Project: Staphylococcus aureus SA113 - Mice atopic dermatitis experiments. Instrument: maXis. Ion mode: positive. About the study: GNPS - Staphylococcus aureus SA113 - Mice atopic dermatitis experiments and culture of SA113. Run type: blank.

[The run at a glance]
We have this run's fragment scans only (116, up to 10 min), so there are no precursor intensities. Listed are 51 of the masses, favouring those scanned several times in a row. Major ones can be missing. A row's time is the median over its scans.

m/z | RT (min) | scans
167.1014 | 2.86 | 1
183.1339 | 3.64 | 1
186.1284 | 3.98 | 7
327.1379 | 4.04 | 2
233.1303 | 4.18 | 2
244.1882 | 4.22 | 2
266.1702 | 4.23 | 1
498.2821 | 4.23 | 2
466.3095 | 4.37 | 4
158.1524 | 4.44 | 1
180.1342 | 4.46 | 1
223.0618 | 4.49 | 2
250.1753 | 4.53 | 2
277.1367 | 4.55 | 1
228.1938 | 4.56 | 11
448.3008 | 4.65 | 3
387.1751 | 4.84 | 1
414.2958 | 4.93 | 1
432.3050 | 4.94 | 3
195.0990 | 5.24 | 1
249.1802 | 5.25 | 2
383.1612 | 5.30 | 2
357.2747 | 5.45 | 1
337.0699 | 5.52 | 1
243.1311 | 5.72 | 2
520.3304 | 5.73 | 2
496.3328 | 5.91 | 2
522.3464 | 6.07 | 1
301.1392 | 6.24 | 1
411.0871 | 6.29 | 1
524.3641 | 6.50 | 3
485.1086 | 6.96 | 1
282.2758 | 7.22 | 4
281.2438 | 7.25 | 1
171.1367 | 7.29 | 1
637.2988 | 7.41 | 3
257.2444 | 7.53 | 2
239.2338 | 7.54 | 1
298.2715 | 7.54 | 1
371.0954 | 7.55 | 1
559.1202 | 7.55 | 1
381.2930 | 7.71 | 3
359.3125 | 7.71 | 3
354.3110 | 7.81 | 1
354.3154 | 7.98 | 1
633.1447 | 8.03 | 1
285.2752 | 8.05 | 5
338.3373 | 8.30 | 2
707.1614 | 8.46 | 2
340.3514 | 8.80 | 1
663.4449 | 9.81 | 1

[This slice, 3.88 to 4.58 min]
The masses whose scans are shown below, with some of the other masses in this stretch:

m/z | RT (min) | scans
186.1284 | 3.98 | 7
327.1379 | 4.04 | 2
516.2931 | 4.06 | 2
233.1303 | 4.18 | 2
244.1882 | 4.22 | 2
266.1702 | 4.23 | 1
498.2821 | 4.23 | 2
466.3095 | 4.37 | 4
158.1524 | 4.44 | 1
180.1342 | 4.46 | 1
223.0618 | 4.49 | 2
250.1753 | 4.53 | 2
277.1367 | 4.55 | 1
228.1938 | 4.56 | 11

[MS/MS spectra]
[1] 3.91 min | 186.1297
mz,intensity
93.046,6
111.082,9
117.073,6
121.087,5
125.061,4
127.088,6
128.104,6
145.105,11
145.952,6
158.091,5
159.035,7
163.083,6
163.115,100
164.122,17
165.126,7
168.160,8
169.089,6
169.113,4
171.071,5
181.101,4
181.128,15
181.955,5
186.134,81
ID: Formula: undetermined. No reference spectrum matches.

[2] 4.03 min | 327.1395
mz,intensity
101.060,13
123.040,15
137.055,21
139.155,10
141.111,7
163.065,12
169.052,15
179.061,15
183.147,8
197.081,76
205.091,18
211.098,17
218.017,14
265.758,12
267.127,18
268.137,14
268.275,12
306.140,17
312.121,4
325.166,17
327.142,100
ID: Ion formula probably C14H24NaO7+. The call may need more than this one scan.

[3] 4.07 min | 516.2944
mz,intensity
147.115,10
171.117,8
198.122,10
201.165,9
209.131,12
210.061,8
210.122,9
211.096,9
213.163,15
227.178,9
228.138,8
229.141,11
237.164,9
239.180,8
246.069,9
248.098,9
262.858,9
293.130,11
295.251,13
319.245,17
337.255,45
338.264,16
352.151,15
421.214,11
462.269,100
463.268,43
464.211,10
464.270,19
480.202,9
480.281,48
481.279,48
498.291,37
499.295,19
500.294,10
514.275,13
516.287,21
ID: The ion is C26H46NO7S+. Estimated probability 0.99. Class: Steroids and steroid derivatives.
Peak assignments: 498.291 C26H44NO6S+ (loss of H2O); 480.281 C26H42NO5S+ (loss of 2 H2O); 462.269 C26H40NO4S+ (loss of 3 H2O); 248.098 C10H18NO4S+; 239.180 C18H23+; 237.164 C18H21+; 228.138 C15H18NO+; 227.178 C17H23+; 213.163 C16H21+; 211.096 C11H15O4+; 209.131 C16H17+; 201.165 C15H21+; 171.117 C13H15+

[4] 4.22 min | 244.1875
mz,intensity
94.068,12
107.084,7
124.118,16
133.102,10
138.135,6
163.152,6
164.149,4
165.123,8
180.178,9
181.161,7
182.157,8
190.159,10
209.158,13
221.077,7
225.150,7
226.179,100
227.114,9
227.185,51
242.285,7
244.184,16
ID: Ion C13H26NO3+, likely [M+H]+ of C13H25NO3; structure open. A better scan would help confirm this. Estimated probability 0.93.
Peak assignments: 226.179 C13H24NO2+ (loss of H2O); 190.159 C13H20N+ (loss of 3 H2O); 133.102 C10H13+; 107.084 C8H11+

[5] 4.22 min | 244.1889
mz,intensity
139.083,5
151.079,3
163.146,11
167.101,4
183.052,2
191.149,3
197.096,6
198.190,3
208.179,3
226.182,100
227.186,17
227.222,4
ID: Ion C13H26NO3+, likely [M+H]+ of C13H25NO3; structure open. A better scan would help confirm this. Estimated probability 0.93.
Peak assignments: 226.182 C13H24NO2+ (loss of H2O)

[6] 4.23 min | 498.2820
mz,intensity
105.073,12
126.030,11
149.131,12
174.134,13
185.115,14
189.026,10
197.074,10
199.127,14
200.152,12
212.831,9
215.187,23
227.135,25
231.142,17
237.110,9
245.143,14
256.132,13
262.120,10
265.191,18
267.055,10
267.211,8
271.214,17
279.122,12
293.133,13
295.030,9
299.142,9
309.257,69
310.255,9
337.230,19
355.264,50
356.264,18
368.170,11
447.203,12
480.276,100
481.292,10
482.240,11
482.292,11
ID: Ion formula probably C26H44NO6S+. Estimated probability 0.54.
Peak assignments: 480.276 C26H42NO5S+ (loss of H2O); 356.264 C20H38NO2S+; 309.257 C23H33+; 279.122 C15H19O5+; 267.211 C20H27+; 256.132 C16H18NO2+; 231.142 C12H23O2S+; 149.131 C11H17+; 105.073 C5H13S+

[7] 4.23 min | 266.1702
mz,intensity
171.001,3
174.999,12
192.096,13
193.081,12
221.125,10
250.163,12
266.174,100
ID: Elutes with scan 4, and together they fit one molecule, C13H25NO3, as [M+H]+ there and [M+Na]+ here. So this ion is probably C13H25NNaO3+.

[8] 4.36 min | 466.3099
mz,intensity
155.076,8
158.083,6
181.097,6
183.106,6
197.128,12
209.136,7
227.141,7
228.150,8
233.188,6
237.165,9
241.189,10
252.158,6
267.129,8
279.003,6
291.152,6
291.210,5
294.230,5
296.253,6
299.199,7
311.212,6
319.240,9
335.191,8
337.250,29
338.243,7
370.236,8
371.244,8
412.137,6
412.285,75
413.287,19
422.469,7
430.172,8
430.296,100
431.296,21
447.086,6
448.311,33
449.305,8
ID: Ion formula probably C26H44NO6+. Estimated probability 0.86. Class: Steroids and steroid derivatives.
Peak assignments: 448.311 C26H42NO5+ (loss of H2O); 430.296 C26H40NO4+ (loss of 2 H2O); 412.285 C26H38NO3+ (loss of 3 H2O); 371.244 C20H35O6+ (loss of C6H9N); 370.236 C23H32NO3+; 337.250 C24H33O+; 319.240 C24H31+; 294.230 C14H32NO5+; 237.165 C18H21+; 158.083 C7H12NO3+

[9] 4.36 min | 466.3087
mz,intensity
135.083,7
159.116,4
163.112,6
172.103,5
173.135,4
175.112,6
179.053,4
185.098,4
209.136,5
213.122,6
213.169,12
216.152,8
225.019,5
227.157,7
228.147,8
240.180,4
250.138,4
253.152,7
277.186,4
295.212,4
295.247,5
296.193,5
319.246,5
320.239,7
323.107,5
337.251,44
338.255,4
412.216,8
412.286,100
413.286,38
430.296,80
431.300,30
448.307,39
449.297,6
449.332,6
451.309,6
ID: [M+H]+ of C26H43NO6; best candidate, uncertain: glycocholic acid, CC(CCC(=O)NCC(=O)O)C1CCC2C3C(O)CC4CC(O)CCC4(C)C3CC(O)C12C. Estimated probability 0.67. Class: Steroids and steroid derivatives.
Peak assignments: 448.307 C26H42NO5+ (loss of H2O); 430.296 C26H40NO4+ (loss of 2 H2O); 412.286 C26H38NO3+ (loss of 3 H2O); 337.251 C24H33O+; 320.239 C23H30N+; 319.246 C17H35O5+; 295.212 C14H31O6+; 185.098 C13H13O+; 175.112 C12H15O+; 163.112 C11H15O+
Chance of each structure for C26H43NO6 [M+H]+: glycocholic acid, CC(CCC(=O)NCC(=O)O)C1CCC2C3C(O)CC4CC(O)CCC4(C)C3CC(O)C12C (0.67); CC(CCC(=O)NCC(=O)O)C1CCC2C3(O)CCC4CC(O)CCC4(C)C3CC(O)C12C (0.04); none of these (0.29)

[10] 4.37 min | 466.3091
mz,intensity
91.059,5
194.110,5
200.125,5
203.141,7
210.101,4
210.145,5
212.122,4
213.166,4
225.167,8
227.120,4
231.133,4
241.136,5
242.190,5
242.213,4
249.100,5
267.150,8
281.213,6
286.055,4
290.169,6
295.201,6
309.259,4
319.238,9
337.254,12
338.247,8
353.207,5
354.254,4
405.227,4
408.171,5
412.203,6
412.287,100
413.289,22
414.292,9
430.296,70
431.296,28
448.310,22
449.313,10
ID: [M+H]+ of C26H43NO6; best candidate, uncertain: glycocholic acid, CC(CCC(=O)NCC(=O)O)C1CCC2C3C(O)CC4CC(O)CCC4(C)C3CC(O)C12C. Estimated probability 0.66. Class: Steroids and steroid derivatives.
Peak assignments: 448.310 C26H42NO5+ (loss of H2O); 430.296 C26H40NO4+ (loss of 2 H2O); 412.287 C26H38NO3+ (loss of 3 H2O); 338.247 C23H32NO+; 337.254 C24H33O+; 281.213 C17H29O3+; 242.213 C14H28NO2+; 242.190 C17H24N+
Chance of each structure for C26H43NO6 [M+H]+: glycocholic acid, CC(CCC(=O)NCC(=O)O)C1CCC2C3C(O)CC4CC(O)CCC4(C)C3CC(O)C12C (0.66); CC(CCC(=O)NCC(=O)O)C1CCC2C3(O)CCC4CC(O)CCC4(C)C3CC(O)C12C (0.04); none of these (0.30)

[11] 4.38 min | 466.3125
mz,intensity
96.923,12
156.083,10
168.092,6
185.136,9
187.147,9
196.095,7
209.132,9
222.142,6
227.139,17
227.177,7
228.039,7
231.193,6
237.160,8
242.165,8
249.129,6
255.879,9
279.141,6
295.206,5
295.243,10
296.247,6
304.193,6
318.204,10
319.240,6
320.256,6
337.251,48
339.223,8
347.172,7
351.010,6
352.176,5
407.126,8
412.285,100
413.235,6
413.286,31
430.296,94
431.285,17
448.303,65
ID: The ion is C26H44NO6+. Estimated probability 0.98. Class: Steroids and steroid derivatives.
Peak assignments: 448.303 C26H42NO5+ (loss of H2O); 430.296 C26H40NO4+ (loss of 2 H2O); 412.285 C26H38NO3+ (loss of 3 H2O); 352.176 C18H26NO6+; 337.251 C24H33O+; 319.240 C24H31+; 304.193 C18H26NO3+; 249.129 C18H17O+; 209.132 C16H17+; 156.083 C11H10N+

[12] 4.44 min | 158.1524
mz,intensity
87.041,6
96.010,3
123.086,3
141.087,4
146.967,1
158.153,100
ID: Ion formula probably C9H20NO+.

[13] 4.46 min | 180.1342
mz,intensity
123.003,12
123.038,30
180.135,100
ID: Ion formula probably C9H19NNaO+. This ion alone may not settle the call.

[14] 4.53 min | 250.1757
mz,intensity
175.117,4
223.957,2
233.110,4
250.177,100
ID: Ion formula probably C13H25NNaO2+. This ion alone may not settle the call.

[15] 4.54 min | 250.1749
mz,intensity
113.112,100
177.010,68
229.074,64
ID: The ion is C13H25NNaO2+. This ion alone may not settle the call.

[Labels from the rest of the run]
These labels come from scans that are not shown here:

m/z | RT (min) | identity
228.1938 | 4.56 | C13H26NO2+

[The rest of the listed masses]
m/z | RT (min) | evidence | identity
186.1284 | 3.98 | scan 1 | unknown
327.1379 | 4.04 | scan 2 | tentatively C14H24NaO7+
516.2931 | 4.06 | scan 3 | C26H46NO7S+
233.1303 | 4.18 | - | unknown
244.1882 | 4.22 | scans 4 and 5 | probably C13H25NO3 [M+H]+
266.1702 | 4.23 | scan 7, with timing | probably [M+Na]+ of the molecule that gives 244.1882 (C13H25NO3)
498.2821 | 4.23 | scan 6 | tentatively C26H44NO6S+
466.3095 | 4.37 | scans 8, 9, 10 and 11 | tentatively glycocholic acid, C26H43NO6 [M+H]+
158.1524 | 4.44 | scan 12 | tentatively C9H20NO+
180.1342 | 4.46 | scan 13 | tentatively C9H19NNaO+
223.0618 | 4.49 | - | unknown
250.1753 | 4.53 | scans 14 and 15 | tentatively C13H25NNaO2+
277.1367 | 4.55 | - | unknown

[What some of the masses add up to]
- At 4.22 min, 2 masses probably come from one molecule, C13H25NO3: 244.1882 [M+H]+ and 266.1702 [M+Na]+.